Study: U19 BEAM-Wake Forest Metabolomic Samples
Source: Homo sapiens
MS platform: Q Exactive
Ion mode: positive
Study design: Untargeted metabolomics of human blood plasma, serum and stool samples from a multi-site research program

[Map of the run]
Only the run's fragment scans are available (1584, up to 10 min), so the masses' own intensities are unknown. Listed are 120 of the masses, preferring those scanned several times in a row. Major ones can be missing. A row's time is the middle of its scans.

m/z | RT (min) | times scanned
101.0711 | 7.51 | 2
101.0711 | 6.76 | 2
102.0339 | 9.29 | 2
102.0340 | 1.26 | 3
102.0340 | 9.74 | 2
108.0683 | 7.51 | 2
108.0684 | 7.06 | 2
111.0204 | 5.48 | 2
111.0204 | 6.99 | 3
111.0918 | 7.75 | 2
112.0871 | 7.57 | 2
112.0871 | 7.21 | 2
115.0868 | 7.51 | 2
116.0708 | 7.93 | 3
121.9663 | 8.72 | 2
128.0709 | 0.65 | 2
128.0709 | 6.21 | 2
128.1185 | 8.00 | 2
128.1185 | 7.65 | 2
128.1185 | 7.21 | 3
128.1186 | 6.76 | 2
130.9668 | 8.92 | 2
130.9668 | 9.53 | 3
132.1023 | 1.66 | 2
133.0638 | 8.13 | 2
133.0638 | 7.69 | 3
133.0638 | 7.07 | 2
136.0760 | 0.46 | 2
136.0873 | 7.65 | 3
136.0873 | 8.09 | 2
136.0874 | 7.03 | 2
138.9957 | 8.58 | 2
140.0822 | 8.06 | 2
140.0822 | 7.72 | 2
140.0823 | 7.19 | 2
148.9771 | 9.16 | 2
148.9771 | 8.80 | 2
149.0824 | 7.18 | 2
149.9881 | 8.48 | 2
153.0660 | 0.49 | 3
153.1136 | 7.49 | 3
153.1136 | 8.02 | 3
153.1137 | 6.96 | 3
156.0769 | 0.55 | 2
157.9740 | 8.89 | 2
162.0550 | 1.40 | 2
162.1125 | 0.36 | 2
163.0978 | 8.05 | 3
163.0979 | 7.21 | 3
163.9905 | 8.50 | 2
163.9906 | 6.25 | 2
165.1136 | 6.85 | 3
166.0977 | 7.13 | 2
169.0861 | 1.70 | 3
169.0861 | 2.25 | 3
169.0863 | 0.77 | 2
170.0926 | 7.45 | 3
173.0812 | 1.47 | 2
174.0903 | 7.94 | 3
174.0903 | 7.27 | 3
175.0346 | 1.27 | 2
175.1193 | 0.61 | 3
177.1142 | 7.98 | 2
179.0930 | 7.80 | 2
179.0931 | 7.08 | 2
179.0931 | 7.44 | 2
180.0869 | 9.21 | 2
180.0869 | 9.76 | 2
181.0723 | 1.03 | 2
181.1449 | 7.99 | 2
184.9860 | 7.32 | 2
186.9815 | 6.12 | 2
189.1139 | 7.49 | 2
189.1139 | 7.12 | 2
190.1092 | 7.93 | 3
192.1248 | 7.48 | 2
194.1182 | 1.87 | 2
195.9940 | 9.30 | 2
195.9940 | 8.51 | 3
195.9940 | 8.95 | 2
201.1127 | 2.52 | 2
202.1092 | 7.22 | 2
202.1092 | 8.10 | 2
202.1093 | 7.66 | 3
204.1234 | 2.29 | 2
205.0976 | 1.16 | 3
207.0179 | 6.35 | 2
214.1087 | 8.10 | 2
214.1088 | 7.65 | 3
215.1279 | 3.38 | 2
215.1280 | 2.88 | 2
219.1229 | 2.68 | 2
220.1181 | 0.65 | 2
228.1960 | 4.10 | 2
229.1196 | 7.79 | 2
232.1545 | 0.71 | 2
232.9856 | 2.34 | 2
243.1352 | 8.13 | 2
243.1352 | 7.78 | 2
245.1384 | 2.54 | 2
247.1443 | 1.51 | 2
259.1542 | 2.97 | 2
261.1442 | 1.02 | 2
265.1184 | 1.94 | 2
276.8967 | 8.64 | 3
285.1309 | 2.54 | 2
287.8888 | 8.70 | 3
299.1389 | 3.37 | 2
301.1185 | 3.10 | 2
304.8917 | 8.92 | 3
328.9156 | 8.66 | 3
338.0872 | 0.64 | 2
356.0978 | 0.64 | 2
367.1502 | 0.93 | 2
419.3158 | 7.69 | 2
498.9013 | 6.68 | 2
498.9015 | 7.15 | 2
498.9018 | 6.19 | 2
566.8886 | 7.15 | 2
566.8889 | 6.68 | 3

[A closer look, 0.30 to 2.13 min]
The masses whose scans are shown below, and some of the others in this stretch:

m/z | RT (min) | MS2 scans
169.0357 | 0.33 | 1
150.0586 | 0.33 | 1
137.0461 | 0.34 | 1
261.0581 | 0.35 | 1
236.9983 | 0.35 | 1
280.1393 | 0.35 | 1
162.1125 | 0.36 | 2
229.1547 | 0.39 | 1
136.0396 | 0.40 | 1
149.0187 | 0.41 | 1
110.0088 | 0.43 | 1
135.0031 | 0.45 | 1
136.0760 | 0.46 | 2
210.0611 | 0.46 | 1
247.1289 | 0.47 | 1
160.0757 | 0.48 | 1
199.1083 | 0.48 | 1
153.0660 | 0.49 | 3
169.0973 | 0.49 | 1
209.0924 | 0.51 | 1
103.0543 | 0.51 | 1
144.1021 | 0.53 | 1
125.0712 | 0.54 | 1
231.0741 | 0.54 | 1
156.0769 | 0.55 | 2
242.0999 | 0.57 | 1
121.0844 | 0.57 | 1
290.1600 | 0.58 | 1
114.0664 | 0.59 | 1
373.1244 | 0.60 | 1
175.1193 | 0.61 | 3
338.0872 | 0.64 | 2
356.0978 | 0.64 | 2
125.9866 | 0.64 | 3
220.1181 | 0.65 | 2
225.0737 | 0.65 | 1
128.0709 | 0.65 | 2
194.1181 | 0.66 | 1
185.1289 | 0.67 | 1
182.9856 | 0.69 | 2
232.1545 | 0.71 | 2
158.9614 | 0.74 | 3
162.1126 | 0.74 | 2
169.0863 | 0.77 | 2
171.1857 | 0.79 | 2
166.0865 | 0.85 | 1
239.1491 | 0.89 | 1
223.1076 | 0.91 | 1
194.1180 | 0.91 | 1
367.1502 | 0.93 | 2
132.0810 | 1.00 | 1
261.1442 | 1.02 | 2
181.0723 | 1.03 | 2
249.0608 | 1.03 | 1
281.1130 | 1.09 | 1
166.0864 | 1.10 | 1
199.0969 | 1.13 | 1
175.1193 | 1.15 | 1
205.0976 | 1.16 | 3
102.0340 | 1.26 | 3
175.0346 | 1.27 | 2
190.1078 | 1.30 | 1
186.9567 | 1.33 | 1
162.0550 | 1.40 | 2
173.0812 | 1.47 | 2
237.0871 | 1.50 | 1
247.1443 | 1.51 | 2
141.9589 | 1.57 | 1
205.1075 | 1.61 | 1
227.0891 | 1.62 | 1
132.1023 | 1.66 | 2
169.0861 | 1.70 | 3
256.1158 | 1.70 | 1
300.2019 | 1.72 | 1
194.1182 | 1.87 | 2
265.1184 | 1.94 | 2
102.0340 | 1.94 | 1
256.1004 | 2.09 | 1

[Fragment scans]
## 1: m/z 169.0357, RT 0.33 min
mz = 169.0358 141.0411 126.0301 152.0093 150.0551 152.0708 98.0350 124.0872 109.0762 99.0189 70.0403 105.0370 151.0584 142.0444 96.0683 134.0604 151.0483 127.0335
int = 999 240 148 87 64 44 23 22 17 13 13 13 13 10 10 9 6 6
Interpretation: [M+H]+ of C5H4N4O3; best candidate, uncertain: Uric acid, O=c1[nH]c(=O)c2[nH]c(O)nc2[nH]1. Confidence 0.61.
Possible structures for C5H4N4O3 [M+H]+ (probability): 61% Uric acid, O=c1[nH]c(=O)c2[nH]c(O)nc2[nH]1; 12% 2,4-dihydro-1H-pyrazolo[4,3-d]pyrimidine-3,5,7-trione, O=c1[nH]c(=O)c2[nH][nH]c(=O)c2[nH]1; 4% 3-hydroxy-7,9-dihydropurine-2,8-dione, O=c1[nH]c2cnc(=O)n(O)c2[nH]1; 3% (2,4,6-trioxo-1,3-diazinan-5-yl)cyanamide, N#CNC1C(=O)NC(=O)NC1=O; 20% none of these
Peaks: 98.0350 = C3H4N3O+ (loss of C2HNO2); 99.0189 = C3H3N2O2+ (loss of C2H2N2O); 126.0301 = C4H4N3O2+ (loss of HNCO); 141.0411 = C4H5N4O2+ (loss of CO); 169.0358 = C5H5N4O3+ (precursor)

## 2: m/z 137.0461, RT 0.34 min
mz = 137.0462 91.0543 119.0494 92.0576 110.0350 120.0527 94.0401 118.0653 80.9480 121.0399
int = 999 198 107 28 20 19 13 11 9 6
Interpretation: Ion formula C5H5N4O+; adduct and structure open.

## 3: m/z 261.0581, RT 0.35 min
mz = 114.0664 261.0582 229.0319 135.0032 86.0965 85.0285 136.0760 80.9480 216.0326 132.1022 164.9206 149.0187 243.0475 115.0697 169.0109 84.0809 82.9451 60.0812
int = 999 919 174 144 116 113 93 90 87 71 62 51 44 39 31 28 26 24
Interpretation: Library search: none. No formula scored well. Mass differences fit CH4O to 229.0319. Low-mass fragments fit 114.0664 C4H8N3O+, 85.0285 C4H5O2+.

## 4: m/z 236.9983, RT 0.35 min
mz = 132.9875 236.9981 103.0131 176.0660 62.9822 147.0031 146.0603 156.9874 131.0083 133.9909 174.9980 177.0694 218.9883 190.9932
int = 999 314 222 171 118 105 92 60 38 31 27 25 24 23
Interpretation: Reads as inorganic or metal-containing ion. A better scan would help confirm this. Confidence 0.78.

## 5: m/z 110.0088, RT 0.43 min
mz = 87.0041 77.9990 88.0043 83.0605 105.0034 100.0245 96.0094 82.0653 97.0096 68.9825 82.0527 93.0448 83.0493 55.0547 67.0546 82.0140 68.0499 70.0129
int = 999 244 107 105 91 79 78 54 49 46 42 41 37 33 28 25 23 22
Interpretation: Reads as magnesium adduct ion (MgC3H4NO2+). Confidence 0.94.

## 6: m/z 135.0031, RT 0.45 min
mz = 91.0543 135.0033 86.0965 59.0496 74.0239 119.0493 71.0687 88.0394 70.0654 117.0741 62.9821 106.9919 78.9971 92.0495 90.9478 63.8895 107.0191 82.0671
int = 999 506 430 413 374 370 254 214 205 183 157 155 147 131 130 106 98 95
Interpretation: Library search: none. No formula scored well.

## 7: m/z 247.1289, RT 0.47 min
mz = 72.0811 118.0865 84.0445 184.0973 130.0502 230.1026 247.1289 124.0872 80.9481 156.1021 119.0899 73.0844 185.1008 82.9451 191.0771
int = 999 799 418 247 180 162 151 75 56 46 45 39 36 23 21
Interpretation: Likely gamma-glutamylvaline, CC(C)C(NC(=O)CCC(N)C(=O)O)C(=O)O (C10H18N2O5, [M+H]+). Confidence 0.70.
Possible structures for C10H18N2O5 [M+H]+ (probability): 70% gamma-glutamylvaline, CC(C)C(NC(=O)CCC(N)C(=O)O)C(=O)O; 4% 2-amino-5-[[(1S)-1-carboxybutyl]amino]-5-oxopentanoic acid, CCCC(NC(=O)CCC(N)C(=O)O)C(=O)O; 26% none of these
Peaks: 72.0811 = C4H10N+ valine immonium; 84.0445 = C4H6NO+; 118.0865 = C5H12NO2+ (*NC(C(=O)O)C(C)C); 130.0502 = C5H8NO3+ (*C(=O)CCC(N)C(=O)O); 156.1021 = C8H14NO2+ (loss of C2H5NO3); 184.0973 = C9H14NO3+ (loss of CH5NO2); 230.1026 = C10H16NO5+ (loss of NH3); 247.1289 = C10H19N2O5+ (precursor)

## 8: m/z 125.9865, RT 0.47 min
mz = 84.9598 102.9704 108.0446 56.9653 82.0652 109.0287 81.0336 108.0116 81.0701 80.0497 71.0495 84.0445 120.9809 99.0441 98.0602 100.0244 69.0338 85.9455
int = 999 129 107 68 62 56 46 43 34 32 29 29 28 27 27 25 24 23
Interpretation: Reads as calcium adduct ion (CaC3H4NO2+). Confidence 0.65.

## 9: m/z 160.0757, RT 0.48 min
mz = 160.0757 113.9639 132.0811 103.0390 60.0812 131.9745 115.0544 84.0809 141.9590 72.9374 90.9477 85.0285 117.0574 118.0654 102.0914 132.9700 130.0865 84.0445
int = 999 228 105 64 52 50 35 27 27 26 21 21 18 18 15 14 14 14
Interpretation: Ion formula C10H10NO+; adduct and structure open.

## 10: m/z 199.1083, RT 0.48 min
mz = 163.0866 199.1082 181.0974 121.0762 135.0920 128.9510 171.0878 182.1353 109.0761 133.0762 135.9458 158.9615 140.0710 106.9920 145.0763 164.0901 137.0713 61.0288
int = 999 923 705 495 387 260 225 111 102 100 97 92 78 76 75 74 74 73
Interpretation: Ion C9H15N2O3+, likely [M+H]+ of C9H14N2O3; structure open. Confidence 0.88.
Possible structures for C9H14N2O3 [M+H]+ (probability): 25% 2-Methyl-3-(2',3',4'-trihydroxybutyl)pyrazine, Cc1nccnc1CC(O)C(O)CO; 17% 4-(6-methylpyrazin-2-yl)butane-1,2,3-triol, Cc1cncc(CC(O)C(O)CO)n1; 58% none of these
Peaks: 61.0288 = C2H5O2+; 109.0761 = C6H9N2+ (loss of C3H6O3); 121.0762 = C7H9N2+ (loss of C2H6O3); 133.0762 = C8H9N2+; 135.0920 = C8H11N2+ (loss of CH2O2 + H2O); 137.0713 = C7H9N2O+ (loss of C2H6O2); 140.0710 = C7H10NO2+ (loss of C2H5NO); 145.0763 = C9H9N2+ (loss of 3 H2O); 163.0866 = C9H11N2O+ (loss of 2 H2O); 181.0974 = C9H13N2O2+ (loss of H2O); 199.1082 = C9H15N2O3+ (precursor)

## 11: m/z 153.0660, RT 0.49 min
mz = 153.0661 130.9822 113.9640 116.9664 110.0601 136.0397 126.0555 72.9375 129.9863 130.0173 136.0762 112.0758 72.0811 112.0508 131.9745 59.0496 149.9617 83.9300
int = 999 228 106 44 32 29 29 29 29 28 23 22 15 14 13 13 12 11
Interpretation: Ion formula probably C7H9N2O2+.

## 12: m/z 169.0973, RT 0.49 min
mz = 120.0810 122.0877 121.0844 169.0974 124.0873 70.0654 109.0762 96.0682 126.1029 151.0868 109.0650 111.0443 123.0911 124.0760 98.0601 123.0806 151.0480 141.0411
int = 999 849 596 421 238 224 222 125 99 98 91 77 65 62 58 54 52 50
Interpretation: Ion formula C8H13N2O2+; adduct and structure open.

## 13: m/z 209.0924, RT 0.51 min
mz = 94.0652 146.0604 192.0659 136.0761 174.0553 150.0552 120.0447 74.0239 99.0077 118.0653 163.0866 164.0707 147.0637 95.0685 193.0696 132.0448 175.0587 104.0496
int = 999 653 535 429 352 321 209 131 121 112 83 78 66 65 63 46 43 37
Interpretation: Level 2: Kynurenine | C10H12N2O3 | [M+H]+ | c1cccc(N)c1C(=O)CC(N)C(=O)O.
Peaks: 74.0239 = C2H4NO2+; 94.0652 = C6H8N+ (*c1ccccc1N); 99.0077 = C4H3O3+; 104.0496 = C7H6N+; 118.0653 = C8H8N+ (loss of C2H5NO3); 120.0447 = C7H6NO+ (*C(=O)c1ccccc1N); 132.0448 = C8H6NO+ (loss of C2H7NO2); 136.0761 = C8H10NO+ (*CC(=O)c1ccccc1N); 146.0604 = C9H8NO+ (loss of CH5NO2); 150.0552 = C8H8NO2+ (loss of C2H5NO); 163.0866 = C9H11N2O+ (loss of CH2O2); 164.0707 = C9H10NO2+ (loss of CH3NO); 174.0553 = C10H8NO2+ (loss of H2O + NH3); 192.0659 = C10H10NO3+ (loss of NH3)

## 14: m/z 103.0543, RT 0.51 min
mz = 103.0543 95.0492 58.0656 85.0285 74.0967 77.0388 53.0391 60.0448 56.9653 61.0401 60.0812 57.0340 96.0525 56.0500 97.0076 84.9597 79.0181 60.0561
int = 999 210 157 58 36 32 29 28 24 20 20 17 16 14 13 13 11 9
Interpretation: Ion formula C8H7+; adduct and structure open. This ion alone may not settle the call.

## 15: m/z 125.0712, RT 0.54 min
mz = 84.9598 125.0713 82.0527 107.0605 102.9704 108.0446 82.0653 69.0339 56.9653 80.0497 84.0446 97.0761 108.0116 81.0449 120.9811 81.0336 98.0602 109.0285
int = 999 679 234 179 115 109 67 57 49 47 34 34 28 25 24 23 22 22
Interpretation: Ion C6H9N2O+, likely [M+H]+ of C6H8N2O; structure open.

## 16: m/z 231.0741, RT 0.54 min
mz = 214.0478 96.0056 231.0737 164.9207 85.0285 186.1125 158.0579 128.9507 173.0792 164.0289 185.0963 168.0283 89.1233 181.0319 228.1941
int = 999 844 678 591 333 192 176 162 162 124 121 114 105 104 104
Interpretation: Comes out with scan 13, and together they fit one molecule, C10H12N2O3, as [M+H]+ there and [M+Na]+ here. From this scan alone: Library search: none. No formula scored well. Mass differences fit NH3 to 214.0478. Low-mass fragments fit 85.0285 C4H5O2+.

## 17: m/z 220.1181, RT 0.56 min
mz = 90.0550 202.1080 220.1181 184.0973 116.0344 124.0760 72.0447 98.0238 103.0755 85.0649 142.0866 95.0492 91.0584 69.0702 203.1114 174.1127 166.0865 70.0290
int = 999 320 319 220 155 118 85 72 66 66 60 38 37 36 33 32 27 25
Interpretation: Level 2: pantothenic acid | C9H17NO5 | [M+H]+ | CC(C)(CO)C(O)C(=O)NCCC(=O)O.
Peaks: 69.0702 = C5H9+; 70.0290 = C3H4NO+; 72.0447 = C3H6NO+; 85.0649 = C5H9O+; 90.0550 = C3H8NO2+; 95.0492 = C6H7O+; 98.0238 = C4H4NO2+; 103.0755 = C5H11O2+ (*C(O)C(C)(C)CO); 116.0344 = C4H6NO3+ (*C(=O)NCCC(=O)O); 124.0760 = C7H10NO+; 142.0866 = C7H12NO2+ (loss of C2H6O3); 166.0865 = C9H12NO2+ (loss of 3 H2O); 174.1127 = C8H16NO3+ (loss of CH2O2); 184.0973 = C9H14NO3+ (loss of 2 H2O); 202.1080 = C9H16NO4+ (loss of H2O); 220.1181 = C9H18NO5+ (precursor)

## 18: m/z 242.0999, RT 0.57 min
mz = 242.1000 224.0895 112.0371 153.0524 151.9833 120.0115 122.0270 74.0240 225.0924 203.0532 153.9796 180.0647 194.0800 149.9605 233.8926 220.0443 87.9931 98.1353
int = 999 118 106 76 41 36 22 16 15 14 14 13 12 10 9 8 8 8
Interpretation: Appears at about the same time as scan 17, and the two masses fit one molecule, C9H17NO5, as [M+H]+ there and [M+Na]+ here. Likely pantothenic acid, CC(C)(CO)C(O)C(=O)NCCC(=O)O (C9H17NO5, [M+Na]+). Confidence 0.75.
Possible structures for C9H17NO5 [M+Na]+ (probability): 75% pantothenic acid, CC(C)(CO)C(O)C(=O)NCCC(=O)O; 25% none of these
Peaks: 74.0240 = C2H4NO2+; 112.0371 = C3H7NNaO2+; 153.0524 = C6H10NaO3+ (loss of C3H7NO2); 194.0800 = C8H13NNaO3+ (loss of CH4O2); 224.0895 = C9H15NNaO4+ (loss of H2O); 242.1000 = C9H17NNaO5+ (precursor)

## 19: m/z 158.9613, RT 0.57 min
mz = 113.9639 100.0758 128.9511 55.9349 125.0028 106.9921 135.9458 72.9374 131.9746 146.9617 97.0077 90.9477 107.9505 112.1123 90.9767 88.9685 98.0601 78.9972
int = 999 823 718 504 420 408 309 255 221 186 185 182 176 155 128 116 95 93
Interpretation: Reads as salt cluster ion. Confidence 0.80.

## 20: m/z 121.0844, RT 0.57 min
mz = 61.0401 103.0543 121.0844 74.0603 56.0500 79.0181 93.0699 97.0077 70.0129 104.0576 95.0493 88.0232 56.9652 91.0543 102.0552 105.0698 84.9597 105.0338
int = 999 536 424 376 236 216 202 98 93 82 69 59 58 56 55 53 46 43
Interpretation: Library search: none. No formula scored well. Low-mass fragments fit 74.0603 C3H8NO+.

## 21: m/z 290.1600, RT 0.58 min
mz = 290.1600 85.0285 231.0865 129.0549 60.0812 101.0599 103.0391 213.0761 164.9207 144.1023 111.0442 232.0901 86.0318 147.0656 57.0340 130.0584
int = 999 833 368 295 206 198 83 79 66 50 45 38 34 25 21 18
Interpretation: Tentatively the lipid CAR 6:1;O2 (C13H23NO6, [M+H]+). Confidence 0.58.
Peaks: 60.0812 = C3H10N+; 85.0285 = C4H5O2+; 101.0599 = C5H9O2+; 103.0391 = C4H7O3+; 111.0442 = C6H7O2+; 129.0549 = C6H9O3+; 144.1023 = C7H14NO2+; 213.0761 = C10H13O5+; 231.0865 = C10H15O6+ (loss of C3H9N); 290.1600 = C13H24NO6+ (precursor)

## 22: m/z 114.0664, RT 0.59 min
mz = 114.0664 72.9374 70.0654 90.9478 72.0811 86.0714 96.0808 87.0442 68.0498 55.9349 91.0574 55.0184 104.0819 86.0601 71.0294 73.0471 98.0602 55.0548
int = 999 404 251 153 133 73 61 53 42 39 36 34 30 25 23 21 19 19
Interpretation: Ion formula probably C4H8N3O+.

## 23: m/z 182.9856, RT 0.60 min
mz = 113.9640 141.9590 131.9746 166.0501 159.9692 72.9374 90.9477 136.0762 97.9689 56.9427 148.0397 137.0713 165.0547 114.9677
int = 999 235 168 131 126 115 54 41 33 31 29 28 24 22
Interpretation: Reads as inorganic or metal-containing ion. Confidence 0.80.

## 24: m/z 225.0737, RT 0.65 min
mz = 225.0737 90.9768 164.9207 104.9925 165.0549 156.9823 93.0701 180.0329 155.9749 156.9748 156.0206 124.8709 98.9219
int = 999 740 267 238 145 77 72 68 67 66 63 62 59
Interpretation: Ion formula probably C9H14NaO5+. This ion alone may not settle the call.

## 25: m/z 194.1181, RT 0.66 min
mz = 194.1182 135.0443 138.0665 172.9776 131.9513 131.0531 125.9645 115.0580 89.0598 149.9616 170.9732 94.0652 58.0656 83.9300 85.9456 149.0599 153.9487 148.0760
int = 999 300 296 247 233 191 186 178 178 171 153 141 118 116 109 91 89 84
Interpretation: Ion formula probably C11H16NO2+. A better scan would help confirm this.

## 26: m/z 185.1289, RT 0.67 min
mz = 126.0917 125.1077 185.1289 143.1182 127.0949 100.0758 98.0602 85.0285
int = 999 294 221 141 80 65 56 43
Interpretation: Ion C9H17N2O2+, likely [M+H]+ of C9H16N2O2; structure open. Confidence 0.87.
Possible structures for C9H16N2O2 [M+H]+ (probability): 44% N-[3-(2-oxopyrrolidin-1-yl)propyl]acetamide, CC(=O)NCCCN1CCCC1=O; 56% none of these
Peaks: 85.0285 = C4H5O2+; 98.0602 = C5H8NO+ (loss of C4H9NO); 100.0758 = C5H10NO+ (loss of C4H7NO); 125.1077 = C7H13N2+ (loss of C2H4O2); 126.0917 = C7H12NO+ (loss of C2H5NO); 143.1182 = C7H15N2O+ (loss of C2H2O); 185.1289 = C9H17N2O2+ (precursor)

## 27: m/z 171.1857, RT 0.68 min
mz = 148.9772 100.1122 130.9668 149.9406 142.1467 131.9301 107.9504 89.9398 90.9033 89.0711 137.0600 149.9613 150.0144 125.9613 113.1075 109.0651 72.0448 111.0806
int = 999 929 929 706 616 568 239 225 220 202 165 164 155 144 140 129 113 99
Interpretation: Ion C10H23N2+, likely [M+H]+ of C10H22N2; structure open. Much of the strong signal is not assigned to this ion.

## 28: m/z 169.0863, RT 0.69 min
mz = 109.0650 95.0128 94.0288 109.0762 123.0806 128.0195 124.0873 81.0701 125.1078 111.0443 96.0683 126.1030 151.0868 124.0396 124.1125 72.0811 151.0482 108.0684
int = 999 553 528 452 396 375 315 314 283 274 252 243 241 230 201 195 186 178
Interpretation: Ion formula probably C9H13O3+. Possibly formed in the source.

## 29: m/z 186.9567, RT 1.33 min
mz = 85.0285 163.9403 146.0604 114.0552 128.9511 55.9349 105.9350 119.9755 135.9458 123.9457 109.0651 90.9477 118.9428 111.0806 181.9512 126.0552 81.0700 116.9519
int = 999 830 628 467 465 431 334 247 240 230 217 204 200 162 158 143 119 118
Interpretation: Reads as iron adduct ion (FeC4H5NO4+). Confidence 0.87.

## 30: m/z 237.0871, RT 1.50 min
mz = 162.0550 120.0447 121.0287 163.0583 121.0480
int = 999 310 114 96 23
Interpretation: Likely 2-[(4-acetamidobenzoyl)amino]acetic acid, CC(=O)Nc1ccc(C(=O)NCC(=O)O)cc1 (C11H12N2O4, [M+H]+). Confidence 0.72.
Possible structures for C11H12N2O4 [M+H]+ (probability): 72% 2-[(4-acetamidobenzoyl)amino]acetic acid, CC(=O)Nc1ccc(C(=O)NCC(=O)O)cc1; 28% none of these
Peaks: 120.0447 = C7H6NO+; 121.0287 = C7H5O2+; 162.0550 = C9H8NO2+ (*C(=O)c1ccc(NC(C)=O)cc1)

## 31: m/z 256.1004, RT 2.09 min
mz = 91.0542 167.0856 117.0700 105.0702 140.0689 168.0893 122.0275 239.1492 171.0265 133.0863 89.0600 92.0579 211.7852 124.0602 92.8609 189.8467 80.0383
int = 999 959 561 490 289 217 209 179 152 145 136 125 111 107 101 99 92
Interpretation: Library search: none. No formula scored well. Low-mass fragments fit 117.0700 C9H9+, 105.0702 C8H9+, 91.0542 C7H7+, 89.0600 C4H9O2+.

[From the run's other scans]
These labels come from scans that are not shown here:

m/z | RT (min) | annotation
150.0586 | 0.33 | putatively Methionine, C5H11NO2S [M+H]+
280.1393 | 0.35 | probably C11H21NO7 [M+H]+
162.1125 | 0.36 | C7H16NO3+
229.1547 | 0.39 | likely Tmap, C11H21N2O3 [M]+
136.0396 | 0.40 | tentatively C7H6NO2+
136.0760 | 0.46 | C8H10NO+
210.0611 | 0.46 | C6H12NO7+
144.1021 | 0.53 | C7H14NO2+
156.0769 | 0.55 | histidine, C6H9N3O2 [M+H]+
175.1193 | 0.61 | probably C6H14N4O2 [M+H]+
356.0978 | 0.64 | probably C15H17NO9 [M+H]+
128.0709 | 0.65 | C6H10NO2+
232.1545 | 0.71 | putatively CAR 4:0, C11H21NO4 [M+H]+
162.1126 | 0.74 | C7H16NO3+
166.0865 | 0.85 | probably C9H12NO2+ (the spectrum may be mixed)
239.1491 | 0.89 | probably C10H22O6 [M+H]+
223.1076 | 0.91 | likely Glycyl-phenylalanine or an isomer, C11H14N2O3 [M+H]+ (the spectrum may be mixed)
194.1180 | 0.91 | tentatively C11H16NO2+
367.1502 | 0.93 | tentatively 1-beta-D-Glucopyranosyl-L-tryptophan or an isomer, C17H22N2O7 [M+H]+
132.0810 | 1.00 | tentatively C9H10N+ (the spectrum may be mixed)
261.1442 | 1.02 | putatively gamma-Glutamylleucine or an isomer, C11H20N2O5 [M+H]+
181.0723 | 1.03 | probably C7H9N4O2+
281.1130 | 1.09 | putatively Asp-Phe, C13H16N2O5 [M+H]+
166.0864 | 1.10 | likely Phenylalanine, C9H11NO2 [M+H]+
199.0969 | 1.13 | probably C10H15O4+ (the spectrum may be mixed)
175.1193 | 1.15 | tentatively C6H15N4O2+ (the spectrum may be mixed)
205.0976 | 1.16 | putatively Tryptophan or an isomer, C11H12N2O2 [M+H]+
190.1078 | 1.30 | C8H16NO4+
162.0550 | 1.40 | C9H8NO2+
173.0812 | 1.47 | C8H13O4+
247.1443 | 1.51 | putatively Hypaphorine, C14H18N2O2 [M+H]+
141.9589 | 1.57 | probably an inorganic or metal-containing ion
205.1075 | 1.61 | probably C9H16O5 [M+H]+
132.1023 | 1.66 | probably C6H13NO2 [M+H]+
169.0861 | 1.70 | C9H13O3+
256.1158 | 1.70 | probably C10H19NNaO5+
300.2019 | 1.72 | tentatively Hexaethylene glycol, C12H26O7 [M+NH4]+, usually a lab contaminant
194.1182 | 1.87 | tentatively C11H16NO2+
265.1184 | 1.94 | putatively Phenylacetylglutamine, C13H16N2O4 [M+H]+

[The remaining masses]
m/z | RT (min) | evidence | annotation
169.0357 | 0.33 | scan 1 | tentatively Uric acid, C5H4N4O3 [M+H]+
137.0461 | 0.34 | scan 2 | probably C5H5N4O+
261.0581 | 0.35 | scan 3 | not assigned
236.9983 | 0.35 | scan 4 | probably an inorganic or metal-containing ion
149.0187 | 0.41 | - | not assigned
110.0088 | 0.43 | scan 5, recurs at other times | probably a magnesium adduct ion (perhaps background, or a peak's tail)
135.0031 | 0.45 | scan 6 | not assigned
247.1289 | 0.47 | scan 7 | likely gamma-glutamylvaline, C10H18N2O5 [M+H]+
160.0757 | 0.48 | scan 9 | probably C10H10NO+
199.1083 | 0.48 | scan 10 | probably C9H14N2O3 [M+H]+
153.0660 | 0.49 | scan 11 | tentatively C7H9N2O2+
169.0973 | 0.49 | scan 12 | probably C8H13N2O2+
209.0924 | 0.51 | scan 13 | putatively Kynurenine, C10H12N2O3 [M+H]+
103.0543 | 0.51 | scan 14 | probably C8H7+
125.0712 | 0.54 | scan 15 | probably C6H8N2O [M+H]+
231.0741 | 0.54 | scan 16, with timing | probably [M+Na]+ of the molecule that gives 209.0924 (putatively Kynurenine)
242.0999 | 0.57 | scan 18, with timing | probably [M+Na]+ of the molecule that gives 220.1181 (putatively pantothenic acid)
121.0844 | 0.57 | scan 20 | not assigned
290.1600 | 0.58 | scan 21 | tentatively CAR 6:1;O2, C13H23NO6 [M+H]+
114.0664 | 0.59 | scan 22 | tentatively C4H8N3O+
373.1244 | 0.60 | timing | probably [M+NH4]+ of the molecule that gives 356.0978 (C15H17NO9)
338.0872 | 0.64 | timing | probably [M+H-H2O]+ of the molecule that gives 356.0978 (C15H17NO9)
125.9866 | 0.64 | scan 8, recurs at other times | probably a calcium adduct ion (perhaps background, or a peak's tail)
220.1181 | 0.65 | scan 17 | putatively pantothenic acid, C9H17NO5 [M+H]+
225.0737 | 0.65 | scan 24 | tentatively C9H14NaO5+
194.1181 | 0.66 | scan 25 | tentatively C11H16NO2+
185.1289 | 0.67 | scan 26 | probably C9H16N2O2 [M+H]+
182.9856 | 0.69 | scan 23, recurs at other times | probably an inorganic or metal-containing ion (perhaps background, or a peak's tail)
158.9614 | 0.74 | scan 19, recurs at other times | probably a salt cluster ion (perhaps background, or a peak's tail)
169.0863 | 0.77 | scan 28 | tentatively C9H13O3+
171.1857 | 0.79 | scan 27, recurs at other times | probably C10H22N2 [M+H]+ (the spectrum may be mixed) (perhaps background, or a peak's tail)
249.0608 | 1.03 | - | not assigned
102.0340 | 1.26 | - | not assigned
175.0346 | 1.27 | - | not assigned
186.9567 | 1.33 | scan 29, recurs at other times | probably an iron adduct ion (perhaps background, or a peak's tail)
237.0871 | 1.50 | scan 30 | likely 2-[(4-acetamidobenzoyl)amino]acetic acid, C11H12N2O4 [M+H]+
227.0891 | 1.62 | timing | probably [M+Na]+ of the molecule that gives 205.1075 (C9H16O5)
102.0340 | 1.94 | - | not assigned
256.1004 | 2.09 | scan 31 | not assigned

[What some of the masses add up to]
- At 0.51 min, 2 masses probably come from one molecule, putatively Kynurenine (C10H12N2O3): 209.0924 [M+H]+ and 231.0741 [M+Na]+.
- At 0.64 min, 3 masses probably come from one molecule, C15H17NO9: 356.0978 [M+H]+, 373.1244 [M+NH4]+ and 338.0872 [M+H-H2O]+.
- At 0.65 min, 2 masses probably come from one molecule, putatively pantothenic acid (C9H17NO5): 220.1181 [M+H]+ and 242.0999 [M+Na]+.
- At 1.61 min, 2 masses probably come from one molecule, C9H16O5: 205.1075 [M+H]+ and 227.0891 [M+Na]+.